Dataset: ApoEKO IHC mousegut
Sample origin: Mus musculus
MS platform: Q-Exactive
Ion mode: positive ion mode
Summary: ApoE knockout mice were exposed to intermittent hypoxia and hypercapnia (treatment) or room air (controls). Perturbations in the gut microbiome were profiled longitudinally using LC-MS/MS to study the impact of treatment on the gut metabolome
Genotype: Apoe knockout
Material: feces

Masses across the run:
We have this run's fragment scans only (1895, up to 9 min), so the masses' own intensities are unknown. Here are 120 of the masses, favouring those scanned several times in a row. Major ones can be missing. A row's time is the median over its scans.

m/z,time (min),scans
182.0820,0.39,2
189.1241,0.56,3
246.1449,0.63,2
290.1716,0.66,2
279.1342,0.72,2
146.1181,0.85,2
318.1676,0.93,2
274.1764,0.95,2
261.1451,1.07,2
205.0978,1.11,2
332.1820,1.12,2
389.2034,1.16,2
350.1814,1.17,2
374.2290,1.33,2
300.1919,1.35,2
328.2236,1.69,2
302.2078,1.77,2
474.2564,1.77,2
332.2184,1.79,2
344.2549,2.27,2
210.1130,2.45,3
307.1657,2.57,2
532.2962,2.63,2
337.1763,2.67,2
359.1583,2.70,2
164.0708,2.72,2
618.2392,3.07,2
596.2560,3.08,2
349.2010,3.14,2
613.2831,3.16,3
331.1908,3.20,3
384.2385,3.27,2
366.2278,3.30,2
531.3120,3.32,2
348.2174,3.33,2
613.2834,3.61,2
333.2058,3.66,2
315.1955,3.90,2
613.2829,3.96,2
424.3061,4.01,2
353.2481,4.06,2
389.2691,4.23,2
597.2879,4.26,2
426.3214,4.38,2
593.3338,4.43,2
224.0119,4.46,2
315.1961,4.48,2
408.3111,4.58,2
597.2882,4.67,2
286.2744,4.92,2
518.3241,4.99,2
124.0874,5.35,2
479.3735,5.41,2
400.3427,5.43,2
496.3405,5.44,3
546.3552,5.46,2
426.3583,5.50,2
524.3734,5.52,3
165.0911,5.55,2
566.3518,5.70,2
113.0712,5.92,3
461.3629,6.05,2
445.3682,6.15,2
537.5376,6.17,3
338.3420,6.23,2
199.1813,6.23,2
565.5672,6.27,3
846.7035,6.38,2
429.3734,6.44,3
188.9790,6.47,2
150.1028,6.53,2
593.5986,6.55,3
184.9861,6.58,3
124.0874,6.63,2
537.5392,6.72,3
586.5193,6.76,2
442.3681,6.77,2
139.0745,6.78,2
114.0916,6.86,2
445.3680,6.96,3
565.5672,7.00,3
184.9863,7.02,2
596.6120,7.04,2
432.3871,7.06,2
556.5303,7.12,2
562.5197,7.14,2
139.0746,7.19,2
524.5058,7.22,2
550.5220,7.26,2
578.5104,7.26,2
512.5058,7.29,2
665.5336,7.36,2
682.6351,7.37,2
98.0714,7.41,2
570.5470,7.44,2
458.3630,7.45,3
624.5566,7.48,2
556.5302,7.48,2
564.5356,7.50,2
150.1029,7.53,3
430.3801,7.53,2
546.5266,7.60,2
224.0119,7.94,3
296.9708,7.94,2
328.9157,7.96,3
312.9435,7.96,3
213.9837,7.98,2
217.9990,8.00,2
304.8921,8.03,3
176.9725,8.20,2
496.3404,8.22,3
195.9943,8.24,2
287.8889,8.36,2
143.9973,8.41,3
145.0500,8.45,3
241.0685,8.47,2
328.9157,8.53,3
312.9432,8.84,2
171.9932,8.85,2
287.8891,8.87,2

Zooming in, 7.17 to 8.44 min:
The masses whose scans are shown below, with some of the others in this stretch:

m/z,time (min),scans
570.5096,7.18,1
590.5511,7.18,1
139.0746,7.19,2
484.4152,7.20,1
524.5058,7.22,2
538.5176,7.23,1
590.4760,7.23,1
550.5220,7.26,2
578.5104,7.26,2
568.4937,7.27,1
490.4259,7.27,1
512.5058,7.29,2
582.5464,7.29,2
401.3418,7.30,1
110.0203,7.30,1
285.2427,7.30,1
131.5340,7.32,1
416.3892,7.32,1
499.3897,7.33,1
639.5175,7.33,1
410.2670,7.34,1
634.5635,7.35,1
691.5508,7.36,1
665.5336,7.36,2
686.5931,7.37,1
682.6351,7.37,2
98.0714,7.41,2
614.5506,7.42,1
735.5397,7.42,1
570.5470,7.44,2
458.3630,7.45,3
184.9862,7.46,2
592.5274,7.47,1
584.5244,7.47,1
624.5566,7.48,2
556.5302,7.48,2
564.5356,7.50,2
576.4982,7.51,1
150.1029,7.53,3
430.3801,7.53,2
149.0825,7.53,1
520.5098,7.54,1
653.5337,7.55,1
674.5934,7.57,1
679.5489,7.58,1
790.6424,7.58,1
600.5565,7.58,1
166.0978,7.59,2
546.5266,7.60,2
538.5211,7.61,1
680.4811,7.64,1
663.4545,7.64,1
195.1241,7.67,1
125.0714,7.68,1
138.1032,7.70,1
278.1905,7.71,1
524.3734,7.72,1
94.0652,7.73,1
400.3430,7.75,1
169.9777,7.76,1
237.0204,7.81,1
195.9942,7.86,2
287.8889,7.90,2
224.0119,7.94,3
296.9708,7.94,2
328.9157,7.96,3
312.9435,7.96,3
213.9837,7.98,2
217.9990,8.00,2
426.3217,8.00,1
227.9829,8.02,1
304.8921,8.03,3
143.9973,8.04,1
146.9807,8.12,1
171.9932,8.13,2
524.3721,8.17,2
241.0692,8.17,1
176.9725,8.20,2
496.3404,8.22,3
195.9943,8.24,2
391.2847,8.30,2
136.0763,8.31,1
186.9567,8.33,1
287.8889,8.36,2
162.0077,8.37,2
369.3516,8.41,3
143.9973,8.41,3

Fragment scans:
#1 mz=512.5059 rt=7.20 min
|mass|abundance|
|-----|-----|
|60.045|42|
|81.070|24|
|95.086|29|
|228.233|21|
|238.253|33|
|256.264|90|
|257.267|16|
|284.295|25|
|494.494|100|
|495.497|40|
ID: A weak lead: Cer 32:0;O2, C32H65NO3, [M+H]+. Estimated probability 0.51.
Annotated peaks: 494.494 C32H64NO2+ (H2O lost); 284.295 C18H38NO+; 256.264 C16H34NO+; 238.253 C16H32N+; 228.233 C14H30NO+; 95.086 C7H11+; 81.070 C6H9+; 60.045 C2H6NO+

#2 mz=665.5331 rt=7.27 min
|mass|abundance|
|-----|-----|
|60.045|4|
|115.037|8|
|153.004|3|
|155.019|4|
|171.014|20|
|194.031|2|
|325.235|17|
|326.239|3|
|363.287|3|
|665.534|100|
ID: The ion is C38H74NaO7+. Estimated probability 0.91.
Annotated peaks: 665.534 C38H74NaO7+ precursor; 363.287 C21H40NaO3+; 325.235 C17H34NaO4+; 115.037 C3H8NaO3+

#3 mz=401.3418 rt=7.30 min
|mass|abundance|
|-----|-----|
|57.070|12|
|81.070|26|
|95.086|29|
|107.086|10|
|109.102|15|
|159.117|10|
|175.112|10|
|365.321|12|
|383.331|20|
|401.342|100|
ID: [M+H]+ of C27H44O2; probably 7-Oxocholesterol, CC(C)CCCC(C)C1CCC2C3C(=O)C=C4CC(O)CCC4(C)C3CCC12C or a near isomer. Estimated probability 0.75.
Ranked candidates for C27H44O2 [M+H]+: 7-Oxocholesterol, CC(C)CCCC(C)C1CCC2C3C(=O)C=C4CC(O)CCC4(C)C3CCC12C 0.45; CC(C)CCCC(C)C1CCC2C3C(=O)C4OC45CCCCC5(C)C3CCC12C 0.06; 7-Dehydrocholesterol 5,6-oxide, CC(C)CCCC(C)C1CCC2C3=CC4OC45CC(O)CCC5(C)C3CCC21C 0.04; not listed 0.45
Annotated peaks: 401.342 C27H45O2+ precursor; 383.331 C27H43O+ (H2O lost); 365.321 C27H41+ (2 H2O lost); 175.112 C12H15O+; 159.117 C12H15+; 109.102 C8H13+; 107.086 C8H11+; 95.086 C7H11+; 81.070 C6H9+; 57.070 C4H9+

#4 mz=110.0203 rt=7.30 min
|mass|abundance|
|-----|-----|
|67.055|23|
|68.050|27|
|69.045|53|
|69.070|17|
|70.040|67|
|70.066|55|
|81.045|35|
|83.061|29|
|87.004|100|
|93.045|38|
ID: Unknown.

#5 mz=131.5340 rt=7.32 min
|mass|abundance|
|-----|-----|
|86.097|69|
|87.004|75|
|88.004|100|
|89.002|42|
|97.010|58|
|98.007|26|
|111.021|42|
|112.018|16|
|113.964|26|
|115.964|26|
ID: No annotation.

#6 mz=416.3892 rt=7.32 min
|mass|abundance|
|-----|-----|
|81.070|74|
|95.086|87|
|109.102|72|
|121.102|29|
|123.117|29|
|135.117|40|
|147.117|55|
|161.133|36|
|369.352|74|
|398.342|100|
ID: Likely formula C28H49NO ([M+H]+, ion C28H50NO+). Estimated probability 0.92.
Ranked candidates for C28H49NO [M+H]+: CC(C)CCCC(C)C1CCC2C3C(CN)C=C4CC(O)CCC4(C)C3CCC12C 0.05; CONC1CCC2(C)C(=CCC3C2CCC2(C)C(C(C)CCCC(C)C)CCC32)C1 (in silico) 0.04; CC(C)CCCC(C)C1CCC2C3CC=C4CC(O)CCC4(CCN)C3CCC12C 0.03; CC(C)CCCC(C)C1CCC2C3CC=C4CC(NCO)CCC4(C)C3CCC12C (in silico) 0.03; CC(C)CCCC(C)C1CCC2C3CC=C4CC(OCN)CCC4(C)C3CCC12C (in silico) 0.03; not listed 0.82
Annotated peaks: 369.352 C27H45+ (CH5NO lost); 161.133 C12H17+; 147.117 C11H15+; 135.117 C10H15+; 123.117 C9H15+; 121.102 C9H13+; 109.102 C8H13+; 95.086 C7H11+; 81.070 C6H9+

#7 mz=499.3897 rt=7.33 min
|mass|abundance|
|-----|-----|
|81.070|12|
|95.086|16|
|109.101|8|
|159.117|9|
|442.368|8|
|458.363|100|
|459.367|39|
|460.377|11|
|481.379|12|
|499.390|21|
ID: Tentative composition C31H51N2O3+. Another ion of the same compound would help confirm this. Estimated probability 0.89.
Annotated peaks: 499.390 C31H51N2O3+ precursor; 481.379 C31H49N2O2+ (H2O lost); 458.363 C29H48NO3+ (C2H3N lost); 442.368 C29H48NO2+ (C2H3NO lost); 159.117 C12H15+; 109.101 C8H13+; 95.086 C7H11+; 81.070 C6H9+

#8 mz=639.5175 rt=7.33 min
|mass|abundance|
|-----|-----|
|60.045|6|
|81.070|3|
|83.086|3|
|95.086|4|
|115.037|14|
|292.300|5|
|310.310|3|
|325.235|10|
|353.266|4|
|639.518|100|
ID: Fragments with one fitting formula: 95.086 C7H11+, 83.086 C6H11+, 81.070 C6H9+, 60.045 C2H6NO+.

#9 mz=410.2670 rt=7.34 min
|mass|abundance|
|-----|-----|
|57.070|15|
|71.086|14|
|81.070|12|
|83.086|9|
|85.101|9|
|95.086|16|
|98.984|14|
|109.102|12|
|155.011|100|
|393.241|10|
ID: [M+NH4]+ of C19H37O6P; a weak lead is CPA(16:0/0:0), CCCCCCCCCCCCCCCC(=O)OCC1COP(=O)(O)O1 or something close to it. Estimated probability 0.52.
Ranked candidates for C19H37O6P [M+NH4]+: CPA(16:0/0:0), CCCCCCCCCCCCCCCC(=O)OCC1COP(=O)(O)O1 0.41; not listed 0.59
Annotated peaks: 393.241 C19H38O6P+ (NH3 lost); 155.011 C3H8O5P+; 109.102 C8H13+; 98.984 H4O4P+; 95.086 C7H11+; 85.101 C6H13+; 83.086 C6H11+; 81.070 C6H9+; 71.086 C5H11+; 57.070 C4H9+

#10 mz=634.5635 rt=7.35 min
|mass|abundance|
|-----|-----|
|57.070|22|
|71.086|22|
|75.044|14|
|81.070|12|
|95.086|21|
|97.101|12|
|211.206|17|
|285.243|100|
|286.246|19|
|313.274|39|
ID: Tentative formulas, best first: C36H76NO7+, score 0.30. Fragments with one fitting formula: 97.101 C7H13+, 95.086 C7H11+, 81.070 C6H9+, 75.044 C3H7O2+, 71.086 C5H11+, 57.070 C4H9+.

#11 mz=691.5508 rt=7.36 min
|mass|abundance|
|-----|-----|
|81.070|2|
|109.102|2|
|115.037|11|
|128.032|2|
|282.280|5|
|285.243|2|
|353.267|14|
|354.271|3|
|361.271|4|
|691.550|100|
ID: Tentative composition C40H76NaO7+. Estimated probability 0.82.
Annotated peaks: 691.550 C40H76NaO7+ precursor; 361.271 C21H38NaO3+; 353.267 C19H38NaO4+; 285.243 C17H33O3+; 115.037 C3H8NaO3+; 109.102 C8H13+; 81.070 C6H9+

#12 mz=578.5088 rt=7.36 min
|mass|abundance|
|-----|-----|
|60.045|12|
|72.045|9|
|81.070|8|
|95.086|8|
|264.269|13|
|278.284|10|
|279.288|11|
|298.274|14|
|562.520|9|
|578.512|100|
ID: Fragments with one fitting formula: 95.086 C7H11+, 81.070 C6H9+, 72.045 C3H6NO+, 60.045 C2H6NO+.

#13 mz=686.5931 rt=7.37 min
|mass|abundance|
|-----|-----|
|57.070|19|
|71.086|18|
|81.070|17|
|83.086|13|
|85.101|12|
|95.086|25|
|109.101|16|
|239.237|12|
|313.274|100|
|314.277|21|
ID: Tentative composition C40H80NO7+. Estimated probability 0.85.
Annotated peaks: 313.274 C19H37O3+; 239.237 C16H31O+; 109.101 C8H13+; 95.086 C7H11+; 85.101 C6H13+; 83.086 C6H11+; 81.070 C6H9+; 71.086 C5H11+; 57.070 C4H9+

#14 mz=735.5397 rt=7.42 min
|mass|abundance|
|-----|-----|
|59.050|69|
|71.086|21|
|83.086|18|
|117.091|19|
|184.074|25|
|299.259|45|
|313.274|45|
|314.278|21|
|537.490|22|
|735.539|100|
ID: Fragments with one fitting formula: 117.091 C6H13O2+, 83.086 C6H11+, 71.086 C5H11+, 59.050 C3H7O+.

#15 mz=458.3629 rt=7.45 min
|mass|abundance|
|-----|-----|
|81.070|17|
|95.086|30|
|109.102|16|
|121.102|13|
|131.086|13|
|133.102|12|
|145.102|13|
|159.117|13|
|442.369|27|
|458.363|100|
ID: Level 3: related to the [M+H]+ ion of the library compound, CC(C)CCCC(C)C1CCC2C3CC=C4CC(NC(CO)C(=O)O)CCC4(C)C3CCC12C, with -CH4 (-16.0313 Da). So [M+H]+ of C29H47NO3. The link is tentative.
Annotated peaks: 458.363 C29H48NO3+ precursor; 159.117 C12H15+; 145.102 C11H13+; 133.102 C10H13+; 131.086 C10H11+; 121.102 C9H13+; 109.102 C8H13+; 95.086 C7H11+; 81.070 C6H9+

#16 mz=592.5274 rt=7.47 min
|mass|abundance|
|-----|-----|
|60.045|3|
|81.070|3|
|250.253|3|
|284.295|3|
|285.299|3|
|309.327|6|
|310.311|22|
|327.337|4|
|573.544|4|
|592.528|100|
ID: Probably Cer 35:0;O3, C35H71NO4, as [M+Na]+. Another ion of the same compound would help confirm this. Estimated probability 0.87.
Annotated peaks: 592.528 C35H71NNaO4+ precursor; 310.311 C20H40NO+; 284.295 C18H38NO+; 250.253 C17H32N+; 81.070 C6H9+; 60.045 C2H6NO+

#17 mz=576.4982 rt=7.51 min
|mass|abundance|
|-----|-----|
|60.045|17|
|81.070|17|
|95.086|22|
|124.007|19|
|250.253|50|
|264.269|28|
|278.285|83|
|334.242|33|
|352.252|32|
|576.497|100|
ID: Fragments with one fitting formula: 95.086 C7H11+, 81.070 C6H9+, 60.045 C2H6NO+.

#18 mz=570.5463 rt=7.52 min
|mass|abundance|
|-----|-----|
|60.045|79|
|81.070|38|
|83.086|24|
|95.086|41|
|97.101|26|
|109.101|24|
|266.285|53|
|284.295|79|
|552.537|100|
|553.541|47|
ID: Appears at about the same time as scan 16, and the two masses fit one molecule, C35H71NO4, as [M+Na]+ there and [M+H]+ here. The ion is then C35H72NO4+.
Annotated peaks: 552.537 C35H70NO3+ (H2O lost); 284.295 C18H38NO+; 266.285 C18H36N+; 109.101 C8H13+; 97.101 C7H13+; 95.086 C7H11+; 83.086 C6H11+; 81.070 C6H9+; 60.045 C2H6NO+

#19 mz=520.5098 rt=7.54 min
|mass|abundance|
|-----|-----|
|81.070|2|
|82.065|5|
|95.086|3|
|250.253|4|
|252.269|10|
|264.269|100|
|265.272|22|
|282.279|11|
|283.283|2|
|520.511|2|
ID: ceramide; Cer 18:1;O2/16:0; C34H67NO3; [M+H-H2O]+.
Annotated peaks: 520.511 C34H66NO2+ precursor; 282.279 C18H36NO+; 264.269 C18H34N+; 252.269 C17H34N+; 250.253 C17H32N+; 82.065 C5H8N+

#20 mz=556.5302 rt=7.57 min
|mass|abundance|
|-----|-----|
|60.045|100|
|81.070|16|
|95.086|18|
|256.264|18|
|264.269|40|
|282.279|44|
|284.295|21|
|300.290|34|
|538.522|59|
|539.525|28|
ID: Probably Cer 34:0;O3, C34H69NO4, as [M+H]+. Estimated probability 0.71.
Annotated peaks: 538.522 C34H68NO3+ (H2O lost); 300.290 C18H38NO2+; 284.295 C18H38NO+; 282.279 C18H36NO+; 264.269 C18H34N+; 256.264 C16H34NO+; 95.086 C7H11+; 81.070 C6H9+; 60.045 C2H6NO+

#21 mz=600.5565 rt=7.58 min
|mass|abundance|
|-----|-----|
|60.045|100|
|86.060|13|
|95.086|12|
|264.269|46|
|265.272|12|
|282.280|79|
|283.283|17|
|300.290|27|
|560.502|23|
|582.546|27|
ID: The ion is C36H74NO5+. Estimated probability 1.00.
Annotated peaks: 582.546 C36H72NO4+ (H2O lost); 300.290 C18H38NO2+; 282.280 C18H36NO+; 264.269 C18H34N+; 95.086 C7H11+; 86.060 C4H8NO+; 60.045 C2H6NO+

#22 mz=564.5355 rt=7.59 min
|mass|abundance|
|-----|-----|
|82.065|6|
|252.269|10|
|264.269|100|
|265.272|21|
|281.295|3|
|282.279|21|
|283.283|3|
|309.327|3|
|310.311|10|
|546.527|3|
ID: Fragments are those of a ceramide. Mass fits Cer 18:1;O2/18:1, C36H69NO3, as [M+H]+.
Annotated peaks: 310.311 C20H40NO+; 282.279 C18H36NO+; 264.269 C18H34N+; 252.269 C17H34N+; 82.065 C5H8N+

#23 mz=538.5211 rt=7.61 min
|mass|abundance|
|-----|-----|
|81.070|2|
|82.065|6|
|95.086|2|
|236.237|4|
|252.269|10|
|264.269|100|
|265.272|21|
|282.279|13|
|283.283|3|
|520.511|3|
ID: Comes out with scan 19, and together they fit one molecule, C34H67NO3, as [M+H-H2O]+ there and [M+H]+ here. The fragments point to ceramide: Cer 18:1;O2/16:0, C34H67NO3, [M+H]+.
Annotated peaks: 282.279 C18H36NO+; 264.269 C18H34N+; 252.269 C17H34N+; 236.237 C16H30N+; 82.065 C5H8N+

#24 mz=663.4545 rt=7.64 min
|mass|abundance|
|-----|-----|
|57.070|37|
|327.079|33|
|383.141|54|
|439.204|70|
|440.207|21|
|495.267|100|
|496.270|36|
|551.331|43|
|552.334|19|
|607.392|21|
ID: C42H63O4P, seen as [M+H]+. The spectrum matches Tris(2,4-di-tert-butylphenyl)phosphate, CC(C)(C)c1ccc(OP(=O)(Oc2ccc(C(C)(C)C)cc2C(C)(C)C)Oc2ccc(C(C)(C)C)cc2C(C)(C)C)c(C(C)(C)C)c1 (MSI level 2).
Annotated peaks: 607.392 C38H56O4P+ (C4H8 lost); 551.331 C34H48O4P+; 495.267 C30H40O4P+; 439.204 C26H32O4P+; 383.141 C22H24O4P+; 327.079 C18H16O4P+

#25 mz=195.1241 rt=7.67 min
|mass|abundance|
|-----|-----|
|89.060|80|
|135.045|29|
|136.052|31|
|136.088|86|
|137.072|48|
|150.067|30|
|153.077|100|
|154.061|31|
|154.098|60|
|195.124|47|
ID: The ion is C9H15N4O+. Another ion of the same compound would help confirm this. Estimated probability 0.91.
Annotated peaks: 195.124 C9H15N4O+ precursor; 154.098 C7H12N3O+ (C2H3N lost); 153.077 C6H9N4O+ (C3H6 lost); 150.067 C7H8N3O+ (C2H7N lost); 137.072 C7H9N2O+ (C2H6N2 lost); 136.088 C7H10N3+ (C2H5NO lost); 136.052 C6H6N3O+ (C3H9N lost)

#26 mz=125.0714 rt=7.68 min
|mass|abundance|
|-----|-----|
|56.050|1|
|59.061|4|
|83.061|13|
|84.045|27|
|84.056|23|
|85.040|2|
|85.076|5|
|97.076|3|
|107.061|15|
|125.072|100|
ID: The ion is C6H9N2O+. Estimated probability 1.00.
Annotated peaks: 125.072 C6H9N2O+ precursor; 107.061 C6H7N2+ (H2O lost); 97.076 C5H9N2+ (CO lost); 85.040 C3H5N2O+ (C3H4 lost); 84.045 C4H6NO+ (C2H3N lost); 83.061 C4H7N2+ (C2H2O lost); 59.061 C2H7N2+ (C4H2O lost); 56.050 C3H6N+ (C3H3NO lost)

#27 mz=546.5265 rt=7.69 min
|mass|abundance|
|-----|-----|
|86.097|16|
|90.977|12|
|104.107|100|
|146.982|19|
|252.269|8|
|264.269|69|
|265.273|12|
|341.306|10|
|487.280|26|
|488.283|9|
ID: ceramide; Cer 18:1;O2/18:1; C36H69NO3; [M+H-H2O]+.
Annotated peaks: 264.269 C18H34N+; 252.269 C17H34N+

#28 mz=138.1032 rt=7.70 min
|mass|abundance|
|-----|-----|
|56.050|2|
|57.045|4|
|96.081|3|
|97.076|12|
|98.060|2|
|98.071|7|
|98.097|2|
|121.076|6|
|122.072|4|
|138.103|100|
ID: The ion is C7H12N3+. Estimated probability 0.92.
Annotated peaks: 138.103 C7H12N3+ precursor; 122.072 C6H8N3+ (CH4 lost); 121.076 C7H9N2+ (NH3 lost); 98.097 C6H12N+ (CN2 lost); 98.071 C4H8N3+ (C3H4 lost); 97.076 C5H9N2+ (C2H3N lost); 96.081 C6H10N+ (CH2N2 lost); 57.045 C2H5N2+ (C5H7N lost); 56.050 C3H6N+ (C4H6N2 lost)

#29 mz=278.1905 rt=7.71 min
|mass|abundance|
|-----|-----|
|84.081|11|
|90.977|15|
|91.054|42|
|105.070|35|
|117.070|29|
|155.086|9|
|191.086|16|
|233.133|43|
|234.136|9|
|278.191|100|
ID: The ion is C20H24N+. Estimated probability 1.00.
Annotated peaks: 278.191 C20H24N+ precursor; 233.133 C18H17+ (C2H7N lost); 191.086 C15H11+ (C5H13N lost); 155.086 C12H11+; 117.070 C9H9+; 105.070 C8H9+; 91.054 C7H7+; 84.081 C5H10N+

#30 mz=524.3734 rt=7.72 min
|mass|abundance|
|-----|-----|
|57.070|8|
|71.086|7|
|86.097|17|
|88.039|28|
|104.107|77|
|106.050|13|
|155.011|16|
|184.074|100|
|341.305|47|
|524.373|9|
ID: Lipid: LPC 18:0 (C26H54NO7P, [M+H]+).
Annotated peaks: 524.373 C26H55NO7P+ precursor; 341.305 C21H41O3+; 184.074 C5H15NO4P+; 155.011 C3H8O5P+; 106.050 C3H8NO3+; 104.107 C5H14NO+; 88.039 C3H6NO2+; 86.097 C5H12N+; 71.086 C5H11+; 57.070 C4H9+

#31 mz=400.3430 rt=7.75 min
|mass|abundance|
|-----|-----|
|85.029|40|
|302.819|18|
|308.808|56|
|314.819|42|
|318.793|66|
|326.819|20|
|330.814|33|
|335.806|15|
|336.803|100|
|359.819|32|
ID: The ion is C23H46NO4+. Much of the strong signal is not assigned to this ion.

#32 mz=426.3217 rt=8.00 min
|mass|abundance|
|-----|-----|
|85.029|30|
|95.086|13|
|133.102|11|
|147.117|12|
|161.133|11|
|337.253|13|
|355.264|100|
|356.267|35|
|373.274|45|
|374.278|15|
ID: [M+NH4]+ of C24H40O5: cholic acid, CC(CCC(=O)O)C1CCC2C3C(O)CC4CC(O)CCC4(C)C3CC(O)C12C, or an isomer much like it. Estimated probability 0.96. Likely class: Steroids and steroid derivatives.
Ranked candidates for C24H40O5 [M+NH4]+: cholic acid, CC(CCC(=O)O)C1CCC2C3C(O)CC4CC(O)CCC4(C)C3CC(O)C12C 0.44; Muricholic acid, CC(CCC(=O)O)C1CCC2C3C(O)C(O)C4CC(O)CCC4(C)C3CCC12C 0.10; CC(CCC(=O)O)C1C(O)CC2C3C(O)CC4CCCCC4(C)C3CC(O)C21C 0.07; CC(CCC(=O)O)C1CC(O)C2C3CCC4CC(O)CCC4(C)C3C(O)CC12C 0.05; 1,3,12-Trihydroxycholan-24-oic acid, CC(CCC(=O)O)C1CCC2C3CCC4CC(O)CC(O)C4(C)C3CC(O)C12C 0.04; not listed 0.30
Annotated peaks: 373.274 C24H37O3+ (2 H2O + NH3 lost); 355.264 C24H35O2+; 337.253 C24H33O+; 161.133 C12H17+; 147.117 C11H15+; 133.102 C10H13+; 95.086 C7H11+; 85.029 C4H5O2+

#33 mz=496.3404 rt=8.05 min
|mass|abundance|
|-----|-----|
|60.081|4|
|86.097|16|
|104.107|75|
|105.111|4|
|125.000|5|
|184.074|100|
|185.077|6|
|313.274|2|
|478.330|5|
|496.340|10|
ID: lysophosphatidylcholine; LPC 16:0; C24H50NO7P; [M+H]+.
Annotated peaks: 496.340 C24H51NO7P+ precursor; 478.330 C24H49NO6P+ (H2O lost); 184.074 C5H15NO4P+; 125.000 C2H6O4P+; 104.107 C5H14NO+; 86.097 C5H12N+; 60.081 C3H10N+

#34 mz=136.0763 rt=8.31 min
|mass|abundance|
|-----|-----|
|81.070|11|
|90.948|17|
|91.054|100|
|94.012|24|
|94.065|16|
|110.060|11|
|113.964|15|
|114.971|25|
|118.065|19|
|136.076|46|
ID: The ion is C8H10NO+. Estimated probability 0.99.
Annotated peaks: 136.076 C8H10NO+ precursor; 118.065 C8H8N+ (H2O lost); 110.060 C6H8NO+ (C2H2 lost); 94.065 C6H8N+ (C2H2O lost); 91.054 C7H7+ (CH3NO lost); 81.070 C6H9+ (C2HNO lost)

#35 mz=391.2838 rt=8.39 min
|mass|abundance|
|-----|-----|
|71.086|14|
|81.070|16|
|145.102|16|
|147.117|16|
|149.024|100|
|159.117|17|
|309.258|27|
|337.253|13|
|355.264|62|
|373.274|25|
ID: The ion is C24H39O4+. Estimated probability 1.00.
Annotated peaks: 373.274 C24H37O3+ (H2O lost); 355.264 C24H35O2+ (2 H2O lost); 337.253 C24H33O+ (3 H2O lost); 309.258 C23H33+; 159.117 C12H15+; 149.024 C8H5O3+; 147.117 C11H15+; 145.102 C11H13+; 81.070 C6H9+; 71.086 C5H11+

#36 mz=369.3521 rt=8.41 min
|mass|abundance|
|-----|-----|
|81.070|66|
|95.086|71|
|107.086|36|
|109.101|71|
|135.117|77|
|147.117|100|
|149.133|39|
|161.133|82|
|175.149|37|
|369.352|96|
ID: The ion is C27H45+. Estimated probability 1.00.
Annotated peaks: 369.352 C27H45+ precursor; 175.149 C13H19+; 161.133 C12H17+; 149.133 C11H17+; 147.117 C11H15+; 135.117 C10H15+; 109.101 C8H13+; 107.086 C8H11+; 95.086 C7H11+; 81.070 C6H9+

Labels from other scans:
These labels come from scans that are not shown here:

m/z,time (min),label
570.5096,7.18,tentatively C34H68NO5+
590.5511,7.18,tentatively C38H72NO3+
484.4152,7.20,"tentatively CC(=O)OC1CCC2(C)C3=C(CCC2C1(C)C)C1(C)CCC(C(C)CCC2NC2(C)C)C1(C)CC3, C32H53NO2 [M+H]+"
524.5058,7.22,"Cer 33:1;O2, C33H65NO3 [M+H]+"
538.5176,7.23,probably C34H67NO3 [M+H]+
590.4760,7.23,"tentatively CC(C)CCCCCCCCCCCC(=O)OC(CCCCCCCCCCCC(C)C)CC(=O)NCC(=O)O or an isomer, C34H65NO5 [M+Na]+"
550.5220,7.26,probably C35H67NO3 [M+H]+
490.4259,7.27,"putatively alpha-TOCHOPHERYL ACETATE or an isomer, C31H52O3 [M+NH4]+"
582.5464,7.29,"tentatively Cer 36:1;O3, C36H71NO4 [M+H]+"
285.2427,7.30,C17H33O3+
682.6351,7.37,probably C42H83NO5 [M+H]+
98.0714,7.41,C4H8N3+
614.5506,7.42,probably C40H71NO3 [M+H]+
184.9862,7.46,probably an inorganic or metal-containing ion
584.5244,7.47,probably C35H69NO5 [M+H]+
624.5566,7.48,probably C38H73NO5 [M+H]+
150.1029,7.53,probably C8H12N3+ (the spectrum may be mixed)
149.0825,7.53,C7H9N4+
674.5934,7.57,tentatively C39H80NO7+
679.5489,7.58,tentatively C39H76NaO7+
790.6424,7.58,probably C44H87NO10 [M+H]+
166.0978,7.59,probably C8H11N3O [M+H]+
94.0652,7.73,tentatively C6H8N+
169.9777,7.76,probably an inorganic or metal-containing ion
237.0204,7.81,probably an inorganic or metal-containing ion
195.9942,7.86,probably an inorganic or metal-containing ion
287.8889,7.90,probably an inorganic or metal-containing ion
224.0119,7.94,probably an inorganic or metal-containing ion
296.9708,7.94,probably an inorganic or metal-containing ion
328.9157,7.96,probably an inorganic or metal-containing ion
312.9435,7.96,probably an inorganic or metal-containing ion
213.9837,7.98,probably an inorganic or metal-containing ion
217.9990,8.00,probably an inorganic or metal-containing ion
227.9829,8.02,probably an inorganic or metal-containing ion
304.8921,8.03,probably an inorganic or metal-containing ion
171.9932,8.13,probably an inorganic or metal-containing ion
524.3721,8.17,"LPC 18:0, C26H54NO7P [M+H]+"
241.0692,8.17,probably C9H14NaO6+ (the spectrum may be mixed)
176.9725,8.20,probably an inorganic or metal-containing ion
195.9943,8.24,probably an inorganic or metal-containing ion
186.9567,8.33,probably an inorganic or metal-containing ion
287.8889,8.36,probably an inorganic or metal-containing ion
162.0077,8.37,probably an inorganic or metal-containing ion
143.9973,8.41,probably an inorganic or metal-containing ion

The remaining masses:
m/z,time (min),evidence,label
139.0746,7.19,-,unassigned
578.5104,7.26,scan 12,unassigned
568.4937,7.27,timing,probably [M+H]+ of the molecule that gives 590.4760 (C34H65NO5)
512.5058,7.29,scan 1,"tentatively Cer 32:0;O2, C32H65NO3 [M+H]+"
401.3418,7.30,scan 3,"likely 7-Oxocholesterol or an isomer, C27H44O2 [M+H]+"
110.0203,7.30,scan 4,unassigned
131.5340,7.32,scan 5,unassigned
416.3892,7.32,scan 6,probably C28H49NO [M+H]+
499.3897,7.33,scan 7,tentatively C31H51N2O3+
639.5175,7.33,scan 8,unassigned
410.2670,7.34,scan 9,"tentatively CPA(16:0/0:0) or an isomer, C19H37O6P [M+NH4]+"
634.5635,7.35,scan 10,unassigned
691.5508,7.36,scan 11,tentatively C40H76NaO7+
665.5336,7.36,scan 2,C38H74NaO7+
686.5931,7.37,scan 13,tentatively C40H80NO7+
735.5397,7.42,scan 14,unassigned
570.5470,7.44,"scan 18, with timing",probably [M+H]+ of the molecule that gives 592.5274 (likely Cer 35:0;O3)
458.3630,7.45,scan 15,probably C29H47NO3 [M+H]+
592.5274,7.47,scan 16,"likely Cer 35:0;O3, C35H71NO4 [M+Na]+"
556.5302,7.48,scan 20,"likely Cer 34:0;O3, C34H69NO4 [M+H]+"
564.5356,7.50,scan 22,"Cer 18:1;O2/18:1, C36H69NO3 [M+H]+"
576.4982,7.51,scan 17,unassigned
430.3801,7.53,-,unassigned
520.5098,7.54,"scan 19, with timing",probably [M+H-H2O]+ of the molecule that gives 538.5211 (Cer 18:1;O2/16:0)
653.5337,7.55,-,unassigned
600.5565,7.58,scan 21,C36H74NO5+
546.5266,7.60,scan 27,"Cer 18:1;O2/18:1, C36H69NO3 [M+H-H2O]+"
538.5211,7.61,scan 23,"Cer 18:1;O2/16:0, C34H67NO3 [M+H]+"
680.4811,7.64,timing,"probably [M+NH4]+ of the molecule that gives 663.4545 (putatively Tris(2,4-di-tert-butylphenyl)phosphate), usually a lab contaminant"
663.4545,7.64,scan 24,"putatively Tris(2,4-di-tert-butylphenyl)phosphate, C42H63O4P [M+H]+, usually a lab contaminant"
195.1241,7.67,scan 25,probably C9H15N4O+
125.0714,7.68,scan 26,C6H9N2O+
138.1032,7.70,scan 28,C7H12N3+
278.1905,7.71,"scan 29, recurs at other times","C20H24N+ (perhaps background, or a peak's tail)"
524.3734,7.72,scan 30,"LPC 18:0, C26H54NO7P [M+H]+"
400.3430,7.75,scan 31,probably C23H46NO4+ (the spectrum may be mixed)
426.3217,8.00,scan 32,"cholic acid or an isomer, C24H40O5 [M+NH4]+"
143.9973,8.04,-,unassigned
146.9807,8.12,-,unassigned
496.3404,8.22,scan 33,"LPC 16:0, C24H50NO7P [M+H]+"
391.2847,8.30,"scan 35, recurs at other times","C24H39O4+ (perhaps background, or a peak's tail)"
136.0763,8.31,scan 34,C8H10NO+
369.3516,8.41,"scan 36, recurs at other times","C27H45+ (perhaps background, or a peak's tail)"

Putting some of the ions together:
- At 7.23 min, 2 masses probably come from one molecule, tentatively CC(C)CCCCCCCCCCCC(=O)OC(CCCCCCCCCCCC(C)C)CC(=O)NCC(=O)O or an isomer (C34H65NO5): 590.4760 [M+Na]+ and 568.4937 [M+H]+.
- At 7.47 min, 2 masses probably come from one molecule, likely Cer 35:0;O3 (C35H71NO4): 592.5274 [M+Na]+ and 570.5470 [M+H]+.
- At 7.61 min, 2 masses probably come from one molecule, Cer 18:1;O2/16:0 (C34H67NO3): 538.5211 [M+H]+ and 520.5098 [M+H-H2O]+.
- At 7.64 min, 2 masses probably come from one molecule, putatively Tris(2,4-di-tert-butylphenyl)phosphate (C42H63O4P), usually a lab contaminant: 663.4545 [M+H]+ and 680.4811 [M+NH4]+.